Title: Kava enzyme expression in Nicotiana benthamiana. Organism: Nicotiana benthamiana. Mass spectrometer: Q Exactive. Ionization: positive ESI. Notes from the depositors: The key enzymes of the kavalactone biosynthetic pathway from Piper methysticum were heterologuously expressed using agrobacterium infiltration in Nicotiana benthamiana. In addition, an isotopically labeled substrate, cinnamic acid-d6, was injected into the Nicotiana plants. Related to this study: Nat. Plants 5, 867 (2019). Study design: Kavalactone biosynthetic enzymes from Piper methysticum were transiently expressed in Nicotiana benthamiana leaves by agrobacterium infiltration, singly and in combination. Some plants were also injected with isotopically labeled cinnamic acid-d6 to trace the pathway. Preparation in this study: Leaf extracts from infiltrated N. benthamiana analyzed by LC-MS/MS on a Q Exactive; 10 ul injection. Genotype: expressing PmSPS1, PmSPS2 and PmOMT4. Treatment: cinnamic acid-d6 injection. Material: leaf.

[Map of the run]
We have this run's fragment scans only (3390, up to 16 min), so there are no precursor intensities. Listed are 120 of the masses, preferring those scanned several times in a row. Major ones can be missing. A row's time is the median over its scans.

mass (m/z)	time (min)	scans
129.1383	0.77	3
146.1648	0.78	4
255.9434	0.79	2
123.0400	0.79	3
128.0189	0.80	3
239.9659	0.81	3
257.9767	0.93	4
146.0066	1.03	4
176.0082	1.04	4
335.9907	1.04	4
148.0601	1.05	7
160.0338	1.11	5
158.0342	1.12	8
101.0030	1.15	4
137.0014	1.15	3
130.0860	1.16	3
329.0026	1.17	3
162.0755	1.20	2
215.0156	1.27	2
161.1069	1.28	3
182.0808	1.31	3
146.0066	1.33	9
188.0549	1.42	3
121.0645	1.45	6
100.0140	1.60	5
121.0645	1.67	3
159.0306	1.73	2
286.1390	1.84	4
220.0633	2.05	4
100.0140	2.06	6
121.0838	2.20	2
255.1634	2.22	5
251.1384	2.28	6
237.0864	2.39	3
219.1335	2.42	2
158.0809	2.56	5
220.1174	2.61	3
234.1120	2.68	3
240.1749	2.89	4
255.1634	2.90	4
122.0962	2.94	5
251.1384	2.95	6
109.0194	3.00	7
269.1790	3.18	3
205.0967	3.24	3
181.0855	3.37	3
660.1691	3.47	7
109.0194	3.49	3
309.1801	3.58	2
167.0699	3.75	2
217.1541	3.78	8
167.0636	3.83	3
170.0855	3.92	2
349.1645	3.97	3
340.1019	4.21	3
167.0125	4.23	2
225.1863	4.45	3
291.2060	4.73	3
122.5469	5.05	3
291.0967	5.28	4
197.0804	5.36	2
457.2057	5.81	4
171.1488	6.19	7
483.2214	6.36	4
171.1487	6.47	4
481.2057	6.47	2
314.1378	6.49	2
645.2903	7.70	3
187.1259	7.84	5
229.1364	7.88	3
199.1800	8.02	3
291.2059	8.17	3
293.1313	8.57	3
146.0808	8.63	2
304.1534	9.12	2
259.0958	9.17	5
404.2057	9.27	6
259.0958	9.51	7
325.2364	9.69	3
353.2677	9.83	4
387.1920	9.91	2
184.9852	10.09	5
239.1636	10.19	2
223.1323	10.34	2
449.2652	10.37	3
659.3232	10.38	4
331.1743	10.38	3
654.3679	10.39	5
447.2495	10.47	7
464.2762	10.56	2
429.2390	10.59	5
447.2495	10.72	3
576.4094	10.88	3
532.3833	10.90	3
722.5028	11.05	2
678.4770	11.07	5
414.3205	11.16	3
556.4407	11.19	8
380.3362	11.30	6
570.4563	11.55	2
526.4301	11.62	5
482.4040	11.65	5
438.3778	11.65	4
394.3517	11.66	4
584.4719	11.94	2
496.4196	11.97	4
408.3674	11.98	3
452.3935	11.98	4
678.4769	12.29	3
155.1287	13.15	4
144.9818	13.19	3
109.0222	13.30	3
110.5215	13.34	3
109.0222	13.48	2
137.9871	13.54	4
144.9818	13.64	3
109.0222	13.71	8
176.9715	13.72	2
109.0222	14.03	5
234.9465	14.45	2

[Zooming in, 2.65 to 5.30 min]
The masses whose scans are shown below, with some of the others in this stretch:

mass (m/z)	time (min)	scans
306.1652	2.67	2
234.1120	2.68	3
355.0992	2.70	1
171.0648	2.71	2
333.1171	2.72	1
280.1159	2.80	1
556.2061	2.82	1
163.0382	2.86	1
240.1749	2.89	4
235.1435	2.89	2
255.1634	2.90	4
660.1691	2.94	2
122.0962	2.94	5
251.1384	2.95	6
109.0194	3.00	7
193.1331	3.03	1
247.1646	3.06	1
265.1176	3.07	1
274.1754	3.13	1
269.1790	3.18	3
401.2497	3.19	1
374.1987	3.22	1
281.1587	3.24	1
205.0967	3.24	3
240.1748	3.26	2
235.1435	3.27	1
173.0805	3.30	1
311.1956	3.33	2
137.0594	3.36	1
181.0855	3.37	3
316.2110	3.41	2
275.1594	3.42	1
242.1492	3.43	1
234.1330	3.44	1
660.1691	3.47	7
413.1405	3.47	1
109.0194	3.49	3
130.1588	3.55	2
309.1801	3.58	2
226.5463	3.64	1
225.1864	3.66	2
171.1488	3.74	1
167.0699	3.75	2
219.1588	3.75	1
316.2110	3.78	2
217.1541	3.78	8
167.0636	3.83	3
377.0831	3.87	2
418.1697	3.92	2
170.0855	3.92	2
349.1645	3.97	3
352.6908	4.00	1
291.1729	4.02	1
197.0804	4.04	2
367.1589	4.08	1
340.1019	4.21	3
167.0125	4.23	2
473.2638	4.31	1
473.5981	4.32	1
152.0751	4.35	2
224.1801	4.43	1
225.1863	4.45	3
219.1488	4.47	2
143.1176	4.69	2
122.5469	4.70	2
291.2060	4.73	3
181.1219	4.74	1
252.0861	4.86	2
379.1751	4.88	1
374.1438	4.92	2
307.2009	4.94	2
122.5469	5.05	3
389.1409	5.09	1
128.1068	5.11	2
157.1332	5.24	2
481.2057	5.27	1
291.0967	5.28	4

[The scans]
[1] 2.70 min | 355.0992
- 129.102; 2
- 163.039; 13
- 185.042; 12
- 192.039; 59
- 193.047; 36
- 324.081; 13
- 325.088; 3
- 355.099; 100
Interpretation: Tentatively Leonuriside A, COc1cc(O)cc(OC)c1OC1OC(CO)C(O)C(O)C1O or a related isomer (C14H20O9, [M+Na]+). Likely class: Organooxygen compounds.
Peaks:
  163.039 = C9H7O3+
  185.042 = C6H10NaO5+ (C8H10O4 lost)
  192.039 = C8H9NaO4+•
  193.047 = C8H10NaO4+ (C6H10O5 lost)
  324.081 = C13H17NaO8+•
  325.088 = C13H18NaO8+ (CH2O lost)
  355.099 = C14H20NaO9+ (precursor)
Candidates for C14H20O9 [M+Na]+, with the chance of each:
  Leonuriside A, COc1cc(O)cc(OC)c1OC1OC(CO)C(O)C(O)C1O, p=32%
  Koaburaside, COc1cc(OC2OC(CO)C(O)C(O)C2O)cc(OC)c1O, p=16%
  not listed, p=52%

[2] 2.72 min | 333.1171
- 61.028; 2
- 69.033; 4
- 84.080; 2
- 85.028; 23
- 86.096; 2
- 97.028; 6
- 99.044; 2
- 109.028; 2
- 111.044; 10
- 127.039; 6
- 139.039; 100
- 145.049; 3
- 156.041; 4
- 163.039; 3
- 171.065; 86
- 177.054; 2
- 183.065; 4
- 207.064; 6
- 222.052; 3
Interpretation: Comes out with scan 1, and the two masses fit one molecule, C14H20O9, as [M+Na]+ there and [M+H]+ here. That would make the ion C14H21O9+.
Peaks:
  85.028 = C4H5O2+
  97.028 = C5H5O2+
  111.044 = C6H7O2+
  127.039 = C6H7O3+
  139.039 = C7H7O3+ (C7H14O6 lost)
  171.065 = C8H11O4+ (C6H10O5 lost)
  207.064 = C11H11O4+
Candidates for C14H20O9 [M+H]+, with the chance of each:
  Koaburaside, COc1cc(OC2OC(CO)C(O)C(O)C2O)cc(OC)c1O, p=7%
  Leonuriside A, COc1cc(O)cc(OC)c1OC1OC(CO)C(O)C(O)C1O, p=3%
  not listed, p=90%

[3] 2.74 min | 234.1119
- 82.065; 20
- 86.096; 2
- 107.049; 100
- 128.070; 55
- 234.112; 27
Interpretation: Composition C13H16NO3+; not identified further.
Peaks:
  82.065 = C5H8N+ (C8H8O3 lost)
  107.049 = C7H7O+ (C6H9NO2 lost)
  128.070 = C6H10NO2+ (C7H6O lost)
  234.112 = C13H16NO3+ (precursor)

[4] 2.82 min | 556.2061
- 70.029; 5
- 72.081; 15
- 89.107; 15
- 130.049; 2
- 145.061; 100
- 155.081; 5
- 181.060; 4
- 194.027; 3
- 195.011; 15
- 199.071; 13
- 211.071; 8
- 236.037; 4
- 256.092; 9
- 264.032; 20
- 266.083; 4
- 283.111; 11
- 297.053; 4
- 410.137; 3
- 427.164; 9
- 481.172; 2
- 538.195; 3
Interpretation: Ion C23H34N5O9S+, likely [M+H]+ of C23H33N5O9S; structure open. Likely class: Carboxylic acids and derivatives.
Peaks:
  70.029 = C3H4NO+
  72.081 = C4H10N+
  89.107 = C4H13N2+
  145.061 = C5H9N2O3+
  155.081 = C7H11N2O2+
  181.060 = C8H9N2O3+
  195.011 = C9H7O3S+
  199.071 = C8H11N2O4+
  211.071 = C9H11N2O4+
  236.037 = C11H10NO3S+
  256.092 = C10H14N3O5+
  264.032 = C12H10NO4S+
  297.053 = C12H13N2O5S+
  427.164 = C18H27N4O6S+ (C5H7NO3 lost)

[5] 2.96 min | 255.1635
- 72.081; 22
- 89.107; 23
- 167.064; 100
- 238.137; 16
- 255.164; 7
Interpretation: Level 4: C12H22N4S | [M+H]+.
Peaks:
  72.081 = C4H10N+ (C8H13N3S lost)
  89.107 = C4H13N2+ (C8H10N2S lost)
  167.064 = C8H11N2S+ (C4H12N2 lost)
  238.137 = C12H20N3S+ (NH3 lost)
  255.164 = C12H23N4S+ (precursor)

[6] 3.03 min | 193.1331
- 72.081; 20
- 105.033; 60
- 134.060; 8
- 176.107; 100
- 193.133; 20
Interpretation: [M+H]+ of C11H16N2O; best candidate, uncertain: Aminobutyl benzamide, NCCCCNC(=O)c1ccccc1. Likely class: Benzene and substituted derivatives.
Peaks:
  72.081 = C4H10N+ (C7H7NO lost)
  105.033 = C7H5O+ (C4H12N2 lost)
  134.060 = C8H8NO+ (C3H9N lost)
  176.107 = C11H14NO+ (NH3 lost)
  193.133 = C11H17N2O+ (precursor)
Candidates for C11H16N2O [M+H]+, with the chance of each:
  Aminobutyl benzamide, NCCCCNC(=O)c1ccccc1, p=68%
  not listed, p=32%

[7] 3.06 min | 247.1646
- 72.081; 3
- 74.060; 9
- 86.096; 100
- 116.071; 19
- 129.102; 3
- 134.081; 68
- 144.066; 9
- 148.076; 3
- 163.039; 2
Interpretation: Ion C11H23N2O4+, likely [M+H]+ of C11H22N2O4; structure open. Likely class: Carboxylic acids and derivatives.
Peaks:
  74.060 = C3H8NO+ (C8H15NO3 lost)
  86.096 = C5H12N+ (C6H11NO4 lost)
  116.071 = C5H10NO2+ (C6H13NO2 lost)
  134.081 = C5H12NO3+ (C6H11NO lost)
  144.066 = C6H10NO3+ (C5H13NO lost)
Candidates for C11H22N2O4 [M+H]+, with the chance of each:
  CCC(C)C(N)C(=O)NC(C(=O)OC)C(C)O (in silico), p=10%
  not listed, p=90%

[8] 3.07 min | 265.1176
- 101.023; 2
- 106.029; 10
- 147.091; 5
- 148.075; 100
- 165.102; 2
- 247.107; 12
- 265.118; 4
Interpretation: Ion C13H17N2O4+, likely [M+H]+ of C13H16N2O4; structure open.
Peaks:
  106.029 = C6H4NO+ (C7H13NO3 lost)
  147.091 = C9H11N2+ (C4H6O4 lost)
  148.075 = C9H10NO+ (C4H7NO3 lost)
  247.107 = C13H15N2O3+ (H2O lost)
  265.118 = C13H17N2O4+ (precursor)

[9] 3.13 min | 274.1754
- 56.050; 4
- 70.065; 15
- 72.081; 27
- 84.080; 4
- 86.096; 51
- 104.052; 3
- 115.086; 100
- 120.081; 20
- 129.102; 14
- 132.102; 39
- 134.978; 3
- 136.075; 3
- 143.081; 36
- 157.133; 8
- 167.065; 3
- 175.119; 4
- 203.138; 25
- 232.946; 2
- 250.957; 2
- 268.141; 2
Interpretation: Ion C12H24N3O4+, likely [M+H]+ of C12H23N3O4; structure open.
Peaks:
  70.065 = C4H8N+
  72.081 = C4H10N+
  84.080 = C5H10N+ (C7H14N2O4 lost)
  86.096 = C5H12N+ (C7H12N2O4 lost)
  115.086 = C5H11N2O+ (C7H13NO3 lost)
  120.081 = C8H10N+
  129.102 = C6H13N2O+ (C6H11NO3 lost)
  132.102 = C6H14NO2+ (C6H10N2O2 lost)
  143.081 = C6H11N2O2+ (C6H13NO2 lost)
  157.133 = C8H17N2O+ (C4H7NO3 lost)
  203.138 = C9H19N2O3+ (C3H5NO lost)

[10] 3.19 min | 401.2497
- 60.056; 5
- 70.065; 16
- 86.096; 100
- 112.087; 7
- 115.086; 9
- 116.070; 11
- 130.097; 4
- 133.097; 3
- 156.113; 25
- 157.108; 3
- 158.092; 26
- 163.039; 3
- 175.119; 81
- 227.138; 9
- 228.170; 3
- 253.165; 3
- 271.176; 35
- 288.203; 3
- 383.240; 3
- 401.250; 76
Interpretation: Ion C17H33N6O5+, likely [M+H]+ of C17H32N6O5; structure open. Likely class: Polypeptides.
Peaks:
  70.065 = C4H8N+
  86.096 = C5H12N+
  112.087 = C5H10N3+
  115.086 = C5H11N2O+
  116.070 = C5H10NO2+
  156.113 = C7H14N3O+
  158.092 = C6H12N3O2+
  175.119 = C6H15N4O2+
  227.138 = C11H19N2O3+ (C6H14N4O2 lost)
  271.176 = C12H23N4O3+ (C5H10N2O2 lost)
  401.250 = C17H33N6O5+ (precursor)

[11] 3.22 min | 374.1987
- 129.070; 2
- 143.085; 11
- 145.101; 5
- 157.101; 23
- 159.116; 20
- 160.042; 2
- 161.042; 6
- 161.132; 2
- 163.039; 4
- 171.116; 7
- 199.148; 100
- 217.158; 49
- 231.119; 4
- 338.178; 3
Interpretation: Composition C18H32NO5S+; not identified further. Likely class: Carboxylic acids and derivatives.
Peaks:
  143.085 = C11H11+
  145.101 = C11H13+
  157.101 = C12H13+
  159.116 = C12H15+
  161.042 = C10H9S+
  163.039 = C9H7O3+
  171.116 = C13H15+
  199.148 = C15H19+
  217.158 = C15H21O+
  231.119 = C15H19S+

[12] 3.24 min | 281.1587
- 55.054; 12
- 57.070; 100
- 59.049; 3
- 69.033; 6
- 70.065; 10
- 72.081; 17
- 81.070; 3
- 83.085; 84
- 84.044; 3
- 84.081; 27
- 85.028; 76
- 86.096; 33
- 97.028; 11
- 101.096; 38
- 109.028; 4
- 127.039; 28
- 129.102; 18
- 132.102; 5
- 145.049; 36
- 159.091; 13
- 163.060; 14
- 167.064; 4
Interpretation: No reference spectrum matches. No confident formula. Neutral losses: C6H12O6 to 101.096. By mass alone: 163.060 C6H11O5+, 159.091 C10H11N2+, 129.102 C6H13N2O+, 101.096 C6H13O+, 97.028 C5H5O2+, 86.096 C5H12N+, 85.028 C4H5O2+, 84.081 C5H10N+, 83.085 C6H11+, 72.081 C4H10N+, 70.065 C4H8N+, 69.033 C4H5O+, 57.070 C4H9+, 55.054 C4H7+. Possible markers: 86.096 (leucine or isoleucine immonium), 84.081 (lysine or pipecolate immonium).

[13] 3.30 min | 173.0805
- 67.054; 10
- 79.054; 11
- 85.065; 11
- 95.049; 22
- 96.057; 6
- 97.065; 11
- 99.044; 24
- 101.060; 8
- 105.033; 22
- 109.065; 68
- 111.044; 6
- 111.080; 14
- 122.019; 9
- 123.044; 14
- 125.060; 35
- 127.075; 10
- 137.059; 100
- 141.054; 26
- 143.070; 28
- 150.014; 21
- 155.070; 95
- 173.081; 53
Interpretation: Composition C8H13O4+; not identified further.
Peaks:
  67.054 = C5H7+ (C3H6O4 lost)
  79.054 = C6H7+ (C2H6O4 lost)
  85.065 = C5H9O+ (C3H4O3 lost)
  95.049 = C6H7O+ (C2H6O3 lost)
  97.065 = C6H9O+ (C2H4O3 lost)
  99.044 = C5H7O2+ (C3H6O2 lost)
  101.060 = C5H9O2+ (C3H4O2 lost)
  105.033 = C7H5O+
  109.065 = C7H9O+ (CH2O2 + H2O lost)
  111.044 = C6H7O2+ (C2H6O2 lost)
  111.080 = C7H11O+ (CH2O3 lost)
  123.044 = C7H7O2+
  125.060 = C7H9O2+ (CH4O2 lost)
  127.075 = C7H11O2+ (CH2O2 lost)
  137.059 = C8H9O2+ (2 H2O lost)
  141.054 = C7H9O3+ (CH4O lost)
  143.070 = C7H11O3+ (CH2O lost)
  155.070 = C8H11O3+ (H2O lost)
  173.081 = C8H13O4+ (precursor)

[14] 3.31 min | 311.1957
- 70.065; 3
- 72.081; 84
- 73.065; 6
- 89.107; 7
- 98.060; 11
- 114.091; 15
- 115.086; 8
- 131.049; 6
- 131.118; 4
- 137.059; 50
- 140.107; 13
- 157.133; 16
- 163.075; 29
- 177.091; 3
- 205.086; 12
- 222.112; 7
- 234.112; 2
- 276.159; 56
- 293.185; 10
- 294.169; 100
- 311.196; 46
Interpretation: Ion C16H27N2O4+, likely [M+H]+ of C16H26N2O4; structure open. Likely class: Phenols.
Peaks:
  72.081 = C4H10N+
  73.065 = C4H9O+
  89.107 = C4H13N2+
  98.060 = C5H8NO+
  114.091 = C6H12NO+ (C10H15NO3 lost)
  115.086 = C5H11N2O+ (C11H16O3 lost)
  131.049 = C9H7O+
  137.059 = C8H9O2+ (C8H18N2O2 lost)
  140.107 = C8H14NO+ (C8H13NO3 lost)
  157.133 = C8H17N2O+ (C8H10O3 lost)
  163.075 = C10H11O2+ (C6H16N2O2 lost)
  222.112 = C12H16NO3+ (C4H11NO lost)
  276.159 = C16H22NO3+ (H2O + NH3 lost)
  293.185 = C16H25N2O3+ (H2O lost)
  294.169 = C16H24NO4+ (NH3 lost)
  311.196 = C16H27N2O4+ (precursor)
Candidates for C16H26N2O4 [M+H]+, with the chance of each:
  COc1cc(CCC(O)CC(=O)NCCCCN)ccc1O (in silico), p=19%
  not listed, p=81%

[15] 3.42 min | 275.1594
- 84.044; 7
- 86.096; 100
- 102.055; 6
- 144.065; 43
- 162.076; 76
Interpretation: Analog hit: Isoleucylglutamate | CCC(C)C(N)C(=O)NC(CCC(=O)O)C(=O)O | [M+H]+ | delta +14.0157 | +CH2. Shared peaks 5, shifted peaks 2. Formula C12H22N2O5, [M+H]+. Suggests one more CH2 (methylated form or homolog). The scaffold is a hypothesis.
Peaks:
  84.044 = C4H6NO+ (C8H17NO4 lost)
  86.096 = C5H12N+ (C7H11NO5 lost)
  102.055 = C4H8NO2+ (C8H15NO3 lost)
  144.065 = C6H10NO3+ (C6H13NO2 lost)
  162.076 = C6H12NO4+ (C6H11NO lost)

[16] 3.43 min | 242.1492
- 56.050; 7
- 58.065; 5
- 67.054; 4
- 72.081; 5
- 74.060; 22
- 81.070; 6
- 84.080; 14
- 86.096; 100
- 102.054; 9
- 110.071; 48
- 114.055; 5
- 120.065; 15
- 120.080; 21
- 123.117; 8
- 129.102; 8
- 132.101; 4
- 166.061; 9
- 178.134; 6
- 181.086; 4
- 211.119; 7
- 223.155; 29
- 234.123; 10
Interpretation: Tentative composition C11H20N3O3+. The call may need more than this one scan.
Peaks:
  56.050 = C3H6N+ (C8H14N2O3 lost)
  58.065 = C3H8N+ (C8H12N2O3 lost)
  72.081 = C4H10N+ (C7H10N2O3 lost)
  74.060 = C3H8NO+ (C8H12N2O2 lost)
  81.070 = C6H9+ (C5H11N3O3 lost)
  84.080 = C5H10N+ (C6H10N2O3 lost)
  86.096 = C5H12N+ (C6H8N2O3 lost)
  102.054 = C4H8NO2+ (C7H12N2O lost)
  110.071 = C5H8N3+ (C6H12O3 lost)
  114.055 = C5H8NO2+ (C6H12N2O lost)
  120.065 = C4H10NO3+ (C7H10N2 lost)
  120.080 = C8H10N+ (C3H10N2O3 lost)
  123.117 = C9H15+ (C2H5N3O3 lost)
  129.102 = C6H13N2O+ (C5H7NO2 lost)
  178.134 = C10H16N3+ (CH2O2 + H2O lost)
  181.086 = C10H13O3+ (CH7N3 lost)
Candidates for C11H19N3O3 [M+H]+, with the chance of each:
  CC(C)CC(NC(=O)C1CCC(N)=N1)C(=O)O (in silico), p=7%
  CCC(C)C(NC(=O)C1CCC(N)=N1)C(=O)O (in silico), p=7%
  not listed, p=86%

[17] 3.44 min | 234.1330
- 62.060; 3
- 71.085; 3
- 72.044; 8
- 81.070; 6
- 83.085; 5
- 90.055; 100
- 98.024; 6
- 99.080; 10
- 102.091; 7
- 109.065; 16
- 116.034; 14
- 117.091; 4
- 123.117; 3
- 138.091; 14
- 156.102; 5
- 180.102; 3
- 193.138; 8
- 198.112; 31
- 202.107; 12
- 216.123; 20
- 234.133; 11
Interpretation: Ion C10H20NO5+, likely [M+H]+ of C10H19NO5; structure open.
Peaks:
  72.044 = C3H6NO+ (C7H14O4 lost)
  81.070 = C6H9+ (C4H11NO5 lost)
  83.085 = C6H11+ (C4H9NO5 lost)
  90.055 = C3H8NO2+ (C7H12O3 lost)
  98.024 = C4H4NO2+
  99.080 = C6H11O+ (C4H9NO4 lost)
  102.091 = C5H12NO+ (C5H8O4 lost)
  109.065 = C7H9O+
  116.034 = C4H6NO3+ (C6H14O2 lost)
  138.091 = C8H12NO+
  156.102 = C8H14NO2+ (C2H6O3 lost)
  198.112 = C10H16NO3+ (2 H2O lost)
  202.107 = C9H16NO4+ (CH4O lost)
  216.123 = C10H18NO4+ (H2O lost)
  234.133 = C10H20NO5+ (precursor)
Candidates for C10H19NO5 [M+H]+, with the chance of each:
  CC(O)C(C)(C)C(O)C(=O)NCCC(=O)O, p=20%
  CCC(C)(CO)C(O)C(=O)NCCC(=O)O (in silico), p=10%
  CC(C)(CCO)C(O)C(=O)NCCC(=O)O, p=3%
  not listed, p=67%

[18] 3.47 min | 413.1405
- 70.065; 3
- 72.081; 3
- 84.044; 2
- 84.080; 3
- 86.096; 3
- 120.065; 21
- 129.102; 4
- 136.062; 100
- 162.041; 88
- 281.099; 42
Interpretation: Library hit: N6-Threonylcarbamoyladenosine; C15H20N6O8; [M+H]+; CC(O)C(NC(=O)Nc1ncnc2c1ncn2C1OC(CO)C(O)C1O)C(=O)O. (Nucleosides, nucleotides, and analogues > Purine nucleosides).
Peaks:
  120.065 = C4H10NO3+ (piece *NC(C(=O)O)C(C)O)
  136.062 = C5H6N5+ protonated adenine
  162.041 = C6H4N5O+
  281.099 = C10H13N6O4+ (piece *n1cnc2c(NC(=O)NC(C(=O)O)C(C)O)ncnc21)

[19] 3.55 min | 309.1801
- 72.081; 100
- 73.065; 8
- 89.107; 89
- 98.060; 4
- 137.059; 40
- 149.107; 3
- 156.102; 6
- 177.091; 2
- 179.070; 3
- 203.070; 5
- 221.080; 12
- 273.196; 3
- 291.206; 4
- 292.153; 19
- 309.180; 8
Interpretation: Ion C16H25N2O4+, likely [M+H]+ of C16H24N2O4; structure open. Likely class: Phenols.
Peaks:
  72.081 = C4H10N+
  73.065 = C4H9O+
  89.107 = C4H13N2+
  137.059 = C8H9O2+ (C8H16N2O2 lost)
  156.102 = C8H14NO2+ (C8H11NO2 lost)
  221.080 = C12H13O4+ (C4H12N2 lost)
  292.153 = C16H22NO4+ (NH3 lost)
  309.180 = C16H25N2O4+ (precursor)
Candidates for C16H24N2O4 [M+H]+, with the chance of each:
  COc1cc(CCC(=O)CC(=O)NCCCCN)ccc1O (in silico), p=19%
  not listed, p=81%

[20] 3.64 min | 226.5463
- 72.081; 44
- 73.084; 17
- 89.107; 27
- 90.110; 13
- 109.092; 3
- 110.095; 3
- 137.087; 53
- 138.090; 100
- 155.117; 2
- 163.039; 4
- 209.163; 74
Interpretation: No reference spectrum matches. No confident formula.

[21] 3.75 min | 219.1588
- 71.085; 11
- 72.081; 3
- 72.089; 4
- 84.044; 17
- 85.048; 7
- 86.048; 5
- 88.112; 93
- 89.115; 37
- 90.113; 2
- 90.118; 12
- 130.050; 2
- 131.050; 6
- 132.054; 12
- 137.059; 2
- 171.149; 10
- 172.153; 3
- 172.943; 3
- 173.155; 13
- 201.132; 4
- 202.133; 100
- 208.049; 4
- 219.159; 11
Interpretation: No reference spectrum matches. No confident formula. Neutral losses: NH3 to 202.133. By mass alone: 171.149 C9H19N2O+, 88.112 C5H14N+, 71.085 C5H11+.

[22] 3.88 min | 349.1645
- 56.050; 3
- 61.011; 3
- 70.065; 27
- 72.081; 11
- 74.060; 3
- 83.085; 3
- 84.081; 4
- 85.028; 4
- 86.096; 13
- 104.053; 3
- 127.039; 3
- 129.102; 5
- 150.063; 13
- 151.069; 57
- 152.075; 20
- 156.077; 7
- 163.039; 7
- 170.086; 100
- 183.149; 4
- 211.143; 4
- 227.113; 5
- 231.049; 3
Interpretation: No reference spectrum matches. No confident formula. By mass alone: 156.077 C6H10N3O2+, 129.102 C6H13N2O+, 86.096 C5H12N+, 72.081 C4H10N+, 70.065 C4H8N+. Possible markers: 70.065 (proline immonium).

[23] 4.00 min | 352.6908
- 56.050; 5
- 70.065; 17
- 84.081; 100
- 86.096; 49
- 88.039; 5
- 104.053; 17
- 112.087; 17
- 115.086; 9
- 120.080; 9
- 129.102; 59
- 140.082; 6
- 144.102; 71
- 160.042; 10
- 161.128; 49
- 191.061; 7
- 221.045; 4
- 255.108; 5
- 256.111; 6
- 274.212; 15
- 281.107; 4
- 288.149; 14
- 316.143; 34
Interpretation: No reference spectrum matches. No confident formula. By mass alone: 144.102 C7H14NO2+, 140.082 C6H10N3O+, 129.102 C6H13N2O+, 120.080 C8H10N+, 115.086 C5H11N2O+, 112.087 C5H10N3+, 88.039 C3H6NO2+, 86.096 C5H12N+, 84.081 C5H10N+, 70.065 C4H8N+. Possible markers: 86.096 (leucine or isoleucine immonium), 84.081 (lysine or pipecolate immonium), 70.065 (proline immonium).

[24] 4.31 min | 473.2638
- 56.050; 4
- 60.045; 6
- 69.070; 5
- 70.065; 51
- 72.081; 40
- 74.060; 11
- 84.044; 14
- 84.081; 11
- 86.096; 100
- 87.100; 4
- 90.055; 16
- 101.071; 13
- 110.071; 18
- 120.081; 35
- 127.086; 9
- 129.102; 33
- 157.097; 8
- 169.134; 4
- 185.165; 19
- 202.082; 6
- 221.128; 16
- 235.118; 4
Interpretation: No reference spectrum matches. Tentative formulas, best first: C26H37N2O6+, score 0.37. By mass alone: 157.097 C7H13N2O2+, 129.102 C6H13N2O+, 127.086 C6H11N2O+, 120.081 C8H10N+, 110.071 C5H8N3+, 101.071 C4H9N2O+, 90.055 C3H8NO2+, 86.096 C5H12N+, 84.081 C5H10N+, 84.044 C4H6NO+, 74.060 C3H8NO+, 72.081 C4H10N+, 70.065 C4H8N+, 60.045 C2H6NO+. Possible markers: 120.081 (phenylalanine immonium), 110.071 (histidine immonium), 86.096 (leucine or isoleucine immonium).

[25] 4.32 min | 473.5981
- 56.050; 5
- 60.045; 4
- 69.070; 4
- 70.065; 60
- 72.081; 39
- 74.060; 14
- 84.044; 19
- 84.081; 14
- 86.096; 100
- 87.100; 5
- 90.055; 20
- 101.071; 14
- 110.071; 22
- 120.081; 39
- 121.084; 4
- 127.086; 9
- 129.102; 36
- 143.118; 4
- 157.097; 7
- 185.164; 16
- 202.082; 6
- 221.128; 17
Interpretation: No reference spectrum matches. No confident formula. By mass alone: 157.097 C7H13N2O2+, 129.102 C6H13N2O+, 127.086 C6H11N2O+, 120.081 C8H10N+, 110.071 C5H8N3+, 101.071 C4H9N2O+, 90.055 C3H8NO2+, 86.096 C5H12N+, 84.081 C5H10N+, 84.044 C4H6NO+, 74.060 C3H8NO+, 72.081 C4H10N+, 70.065 C4H8N+. Possible markers: 120.081 (phenylalanine immonium), 110.071 (histidine immonium), 86.096 (leucine or isoleucine immonium).

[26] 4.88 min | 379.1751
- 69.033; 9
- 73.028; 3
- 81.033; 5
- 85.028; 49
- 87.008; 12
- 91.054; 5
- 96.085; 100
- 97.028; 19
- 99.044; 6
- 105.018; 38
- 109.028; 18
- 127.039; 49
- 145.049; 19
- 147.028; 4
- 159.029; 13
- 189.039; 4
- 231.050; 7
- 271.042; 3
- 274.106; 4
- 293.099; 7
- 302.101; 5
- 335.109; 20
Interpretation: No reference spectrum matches. No confident formula. By mass alone: 159.029 C6H7O5+, 145.049 C6H9O4+, 127.039 C6H7O3+, 109.028 C6H5O2+, 105.018 C3H5O4+, 99.044 C5H7O2+, 97.028 C5H5O2+, 91.054 C7H7+, 87.008 C3H3O3+, 85.028 C4H5O2+, 69.033 C4H5O+.

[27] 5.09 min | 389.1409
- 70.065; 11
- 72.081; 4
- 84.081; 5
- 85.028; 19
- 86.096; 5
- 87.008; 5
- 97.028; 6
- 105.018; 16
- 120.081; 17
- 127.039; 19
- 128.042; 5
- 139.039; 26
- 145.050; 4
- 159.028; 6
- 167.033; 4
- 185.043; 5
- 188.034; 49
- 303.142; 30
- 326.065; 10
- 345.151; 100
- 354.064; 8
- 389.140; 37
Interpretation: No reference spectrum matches. No confident formula. Neutral losses: CO2 to 345.151, C3H2O3 to 303.142. By mass alone: 159.028 C6H7O5+, 139.039 C7H7O3+, 127.039 C6H7O3+, 120.081 C8H10N+, 105.018 C3H5O4+, 97.028 C5H5O2+, 87.008 C3H3O3+, 86.096 C5H12N+, 85.028 C4H5O2+, 70.065 C4H8N+. Possible markers: 120.081 (phenylalanine immonium).

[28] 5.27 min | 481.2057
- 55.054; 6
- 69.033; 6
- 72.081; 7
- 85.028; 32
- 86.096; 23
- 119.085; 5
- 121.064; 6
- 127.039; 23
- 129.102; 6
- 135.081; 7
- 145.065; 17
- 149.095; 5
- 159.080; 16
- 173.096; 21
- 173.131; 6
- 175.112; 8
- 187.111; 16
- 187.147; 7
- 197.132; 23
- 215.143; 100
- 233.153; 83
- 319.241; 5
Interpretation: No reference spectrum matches. No confident formula. By mass alone: 129.102 C6H13N2O+, 127.039 C6H7O3+, 121.064 C8H9O+, 119.085 C9H11+, 86.096 C5H12N+, 85.028 C4H5O2+, 72.081 C4H10N+, 69.033 C4H5O+, 55.054 C4H7+. Possible markers: 86.096 (leucine or isoleucine immonium).

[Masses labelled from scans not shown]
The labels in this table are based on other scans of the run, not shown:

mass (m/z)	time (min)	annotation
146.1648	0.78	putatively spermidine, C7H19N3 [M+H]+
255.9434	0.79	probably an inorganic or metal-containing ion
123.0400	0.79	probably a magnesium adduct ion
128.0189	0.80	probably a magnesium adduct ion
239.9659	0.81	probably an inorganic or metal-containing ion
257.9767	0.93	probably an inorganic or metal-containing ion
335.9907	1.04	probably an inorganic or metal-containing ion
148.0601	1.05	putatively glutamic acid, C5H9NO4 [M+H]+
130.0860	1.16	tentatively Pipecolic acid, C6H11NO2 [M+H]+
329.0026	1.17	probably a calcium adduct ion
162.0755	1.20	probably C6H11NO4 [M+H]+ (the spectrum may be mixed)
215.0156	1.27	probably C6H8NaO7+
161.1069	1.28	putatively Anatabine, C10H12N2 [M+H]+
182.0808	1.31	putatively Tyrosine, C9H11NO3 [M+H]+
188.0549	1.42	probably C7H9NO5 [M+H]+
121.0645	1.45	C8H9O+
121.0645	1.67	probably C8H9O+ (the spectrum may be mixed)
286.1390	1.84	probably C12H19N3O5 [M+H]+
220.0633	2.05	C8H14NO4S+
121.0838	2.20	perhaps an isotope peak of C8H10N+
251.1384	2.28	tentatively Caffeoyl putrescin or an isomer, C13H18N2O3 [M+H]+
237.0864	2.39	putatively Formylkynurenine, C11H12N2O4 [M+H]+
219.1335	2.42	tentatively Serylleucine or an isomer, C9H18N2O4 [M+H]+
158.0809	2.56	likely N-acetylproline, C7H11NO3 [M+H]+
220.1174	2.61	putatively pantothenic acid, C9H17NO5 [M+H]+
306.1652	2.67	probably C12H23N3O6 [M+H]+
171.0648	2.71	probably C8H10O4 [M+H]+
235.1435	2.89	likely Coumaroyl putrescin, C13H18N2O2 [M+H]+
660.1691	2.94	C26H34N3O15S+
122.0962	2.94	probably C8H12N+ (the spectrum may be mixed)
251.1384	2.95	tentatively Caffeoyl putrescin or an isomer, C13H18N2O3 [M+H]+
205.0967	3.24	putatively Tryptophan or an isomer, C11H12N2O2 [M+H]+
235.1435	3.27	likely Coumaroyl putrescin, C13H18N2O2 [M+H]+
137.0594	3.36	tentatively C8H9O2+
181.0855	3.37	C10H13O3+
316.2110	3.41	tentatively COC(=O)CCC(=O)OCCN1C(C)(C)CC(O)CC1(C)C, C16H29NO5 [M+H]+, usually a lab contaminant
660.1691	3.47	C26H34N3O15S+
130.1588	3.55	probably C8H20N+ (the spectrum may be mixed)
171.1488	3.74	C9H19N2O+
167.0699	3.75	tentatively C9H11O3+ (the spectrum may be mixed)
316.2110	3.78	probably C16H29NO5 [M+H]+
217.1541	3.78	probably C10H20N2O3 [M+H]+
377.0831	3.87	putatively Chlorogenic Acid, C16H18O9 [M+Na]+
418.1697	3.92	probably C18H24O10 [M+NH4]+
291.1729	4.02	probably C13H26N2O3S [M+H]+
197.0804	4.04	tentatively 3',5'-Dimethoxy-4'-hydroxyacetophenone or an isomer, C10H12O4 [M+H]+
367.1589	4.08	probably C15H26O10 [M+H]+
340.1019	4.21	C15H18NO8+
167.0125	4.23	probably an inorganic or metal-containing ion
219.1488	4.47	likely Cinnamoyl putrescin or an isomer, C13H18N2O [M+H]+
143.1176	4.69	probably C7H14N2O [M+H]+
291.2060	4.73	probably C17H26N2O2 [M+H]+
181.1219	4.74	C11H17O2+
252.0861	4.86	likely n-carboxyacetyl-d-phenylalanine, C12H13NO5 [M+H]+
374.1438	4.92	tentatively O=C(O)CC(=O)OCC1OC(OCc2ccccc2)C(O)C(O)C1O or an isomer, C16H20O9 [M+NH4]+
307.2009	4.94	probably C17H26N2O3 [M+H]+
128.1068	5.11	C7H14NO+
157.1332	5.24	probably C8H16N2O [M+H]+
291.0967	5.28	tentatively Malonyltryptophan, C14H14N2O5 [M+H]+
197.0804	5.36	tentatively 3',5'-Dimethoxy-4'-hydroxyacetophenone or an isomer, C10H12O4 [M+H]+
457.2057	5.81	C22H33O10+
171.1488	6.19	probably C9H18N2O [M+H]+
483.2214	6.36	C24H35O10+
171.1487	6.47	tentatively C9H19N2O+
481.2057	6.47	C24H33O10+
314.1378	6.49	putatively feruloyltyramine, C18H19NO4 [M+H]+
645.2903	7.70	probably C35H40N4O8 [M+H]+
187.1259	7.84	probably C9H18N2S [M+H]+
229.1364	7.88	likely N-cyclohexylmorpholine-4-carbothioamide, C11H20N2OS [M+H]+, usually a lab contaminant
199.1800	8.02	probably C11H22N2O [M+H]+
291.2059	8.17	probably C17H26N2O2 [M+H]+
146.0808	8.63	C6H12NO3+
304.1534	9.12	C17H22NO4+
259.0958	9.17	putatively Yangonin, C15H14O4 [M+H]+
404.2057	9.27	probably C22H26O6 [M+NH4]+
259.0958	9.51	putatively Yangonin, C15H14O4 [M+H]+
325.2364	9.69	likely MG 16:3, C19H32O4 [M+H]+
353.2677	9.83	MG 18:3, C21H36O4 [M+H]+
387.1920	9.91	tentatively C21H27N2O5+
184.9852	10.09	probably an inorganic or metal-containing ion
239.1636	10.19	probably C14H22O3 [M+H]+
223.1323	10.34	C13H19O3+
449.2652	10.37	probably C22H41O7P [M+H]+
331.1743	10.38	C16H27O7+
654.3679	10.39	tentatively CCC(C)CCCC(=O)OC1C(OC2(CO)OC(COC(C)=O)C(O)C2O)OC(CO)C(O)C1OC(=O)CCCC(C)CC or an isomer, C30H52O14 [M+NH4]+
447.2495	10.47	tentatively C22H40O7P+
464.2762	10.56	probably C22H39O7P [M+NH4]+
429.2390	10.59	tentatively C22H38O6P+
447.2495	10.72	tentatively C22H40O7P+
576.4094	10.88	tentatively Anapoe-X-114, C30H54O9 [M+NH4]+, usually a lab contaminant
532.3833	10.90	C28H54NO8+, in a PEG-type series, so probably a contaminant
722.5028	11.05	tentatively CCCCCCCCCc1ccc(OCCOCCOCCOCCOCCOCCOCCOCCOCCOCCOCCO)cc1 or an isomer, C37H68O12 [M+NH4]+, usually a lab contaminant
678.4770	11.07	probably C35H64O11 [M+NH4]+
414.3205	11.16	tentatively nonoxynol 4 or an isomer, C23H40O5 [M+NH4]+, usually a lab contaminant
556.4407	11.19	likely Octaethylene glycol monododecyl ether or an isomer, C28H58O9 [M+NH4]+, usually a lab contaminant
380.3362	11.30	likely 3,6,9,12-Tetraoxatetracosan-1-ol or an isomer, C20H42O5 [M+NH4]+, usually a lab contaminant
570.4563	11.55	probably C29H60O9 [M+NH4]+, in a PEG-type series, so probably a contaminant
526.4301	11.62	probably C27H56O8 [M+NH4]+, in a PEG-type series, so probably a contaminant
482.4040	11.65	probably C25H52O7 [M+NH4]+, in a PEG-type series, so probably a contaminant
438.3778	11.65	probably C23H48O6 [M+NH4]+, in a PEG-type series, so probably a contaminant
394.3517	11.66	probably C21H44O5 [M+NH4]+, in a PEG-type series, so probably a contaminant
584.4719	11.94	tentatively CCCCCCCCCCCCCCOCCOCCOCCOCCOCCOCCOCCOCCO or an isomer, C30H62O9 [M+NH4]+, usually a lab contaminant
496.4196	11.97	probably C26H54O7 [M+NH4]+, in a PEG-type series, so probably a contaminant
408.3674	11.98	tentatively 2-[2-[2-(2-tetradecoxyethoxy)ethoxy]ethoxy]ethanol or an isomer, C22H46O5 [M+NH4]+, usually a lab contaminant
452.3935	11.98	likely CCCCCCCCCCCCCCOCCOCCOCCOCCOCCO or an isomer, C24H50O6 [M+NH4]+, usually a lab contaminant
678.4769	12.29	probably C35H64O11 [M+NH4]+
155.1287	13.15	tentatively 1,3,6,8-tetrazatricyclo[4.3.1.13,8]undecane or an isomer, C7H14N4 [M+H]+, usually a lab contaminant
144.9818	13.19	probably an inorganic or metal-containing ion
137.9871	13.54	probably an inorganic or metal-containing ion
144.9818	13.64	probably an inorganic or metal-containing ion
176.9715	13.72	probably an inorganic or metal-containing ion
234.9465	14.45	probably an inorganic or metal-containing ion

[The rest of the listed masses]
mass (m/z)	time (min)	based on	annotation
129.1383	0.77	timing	probably [M+H-NH3]+ of the molecule that gives 146.1648 (putatively spermidine)
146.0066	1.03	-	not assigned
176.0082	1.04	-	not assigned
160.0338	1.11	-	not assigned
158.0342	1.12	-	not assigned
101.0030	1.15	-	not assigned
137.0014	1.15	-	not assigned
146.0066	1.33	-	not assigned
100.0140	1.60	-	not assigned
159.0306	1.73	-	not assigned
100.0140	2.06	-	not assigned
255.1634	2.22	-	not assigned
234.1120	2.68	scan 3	C13H16NO3+
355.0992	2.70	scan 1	tentatively Leonuriside A or an isomer, C14H20O9 [M+Na]+
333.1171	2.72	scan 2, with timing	probably [M+H]+ of the molecule that gives 355.0992 (tentatively Leonuriside A or an isomer)
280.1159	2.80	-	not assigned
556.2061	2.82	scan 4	probably C23H33N5O9S [M+H]+
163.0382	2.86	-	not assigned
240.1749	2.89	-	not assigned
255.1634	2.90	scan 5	probably C12H22N4S [M+H]+
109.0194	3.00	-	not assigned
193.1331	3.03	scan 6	tentatively Aminobutyl benzamide, C11H16N2O [M+H]+
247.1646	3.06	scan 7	probably C11H22N2O4 [M+H]+
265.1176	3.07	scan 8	probably C13H16N2O4 [M+H]+
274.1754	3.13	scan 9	probably C12H23N3O4 [M+H]+
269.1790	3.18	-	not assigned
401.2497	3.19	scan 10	probably C17H32N6O5 [M+H]+
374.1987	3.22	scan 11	C18H32NO5S+
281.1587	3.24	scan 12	not assigned
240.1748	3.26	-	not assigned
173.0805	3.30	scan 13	C8H13O4+
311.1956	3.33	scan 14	probably C16H26N2O4 [M+H]+
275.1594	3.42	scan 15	probably C12H22N2O5 [M+H]+
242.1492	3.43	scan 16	tentatively C11H20N3O3+
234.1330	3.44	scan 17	probably C10H19NO5 [M+H]+
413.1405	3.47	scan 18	putatively N6-Threonylcarbamoyladenosine, C15H20N6O8 [M+H]+
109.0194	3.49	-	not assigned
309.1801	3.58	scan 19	probably C16H24N2O4 [M+H]+
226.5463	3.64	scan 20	not assigned
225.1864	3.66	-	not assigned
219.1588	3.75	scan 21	not assigned
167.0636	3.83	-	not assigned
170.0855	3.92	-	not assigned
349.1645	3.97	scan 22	not assigned
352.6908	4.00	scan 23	not assigned
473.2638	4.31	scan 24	not assigned
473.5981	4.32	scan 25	not assigned
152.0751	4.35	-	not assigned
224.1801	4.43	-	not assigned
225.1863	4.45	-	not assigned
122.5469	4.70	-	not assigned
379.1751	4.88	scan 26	not assigned
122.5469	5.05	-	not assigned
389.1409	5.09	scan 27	not assigned
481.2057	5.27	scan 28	not assigned
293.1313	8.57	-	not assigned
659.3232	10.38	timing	probably [M+Na]+ of the molecule that gives 654.3679 (C30H52O14)
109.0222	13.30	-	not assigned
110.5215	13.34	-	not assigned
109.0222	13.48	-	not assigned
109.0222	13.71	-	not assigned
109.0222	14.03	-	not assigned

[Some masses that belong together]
- At 0.78 min, 2 masses probably come from one molecule, putatively spermidine (C7H19N3): 146.1648 [M+H]+ and 129.1383 [M+H-NH3]+.
- At 2.70 min, 2 masses probably come from one molecule, tentatively Leonuriside A or an isomer (C14H20O9): 355.0992 [M+Na]+ and 333.1171 [M+H]+.
- At 10.39 min, 2 masses probably come from one molecule, tentatively CCC(C)CCCC(=O)OC1C(OC2(CO)OC(COC(C)=O)C(O)C2O)OC(CO)C(O)C1OC(=O)CCCC(C)CC or an isomer (C30H52O14): 654.3679 [M+NH4]+ and 659.3232 [M+Na]+.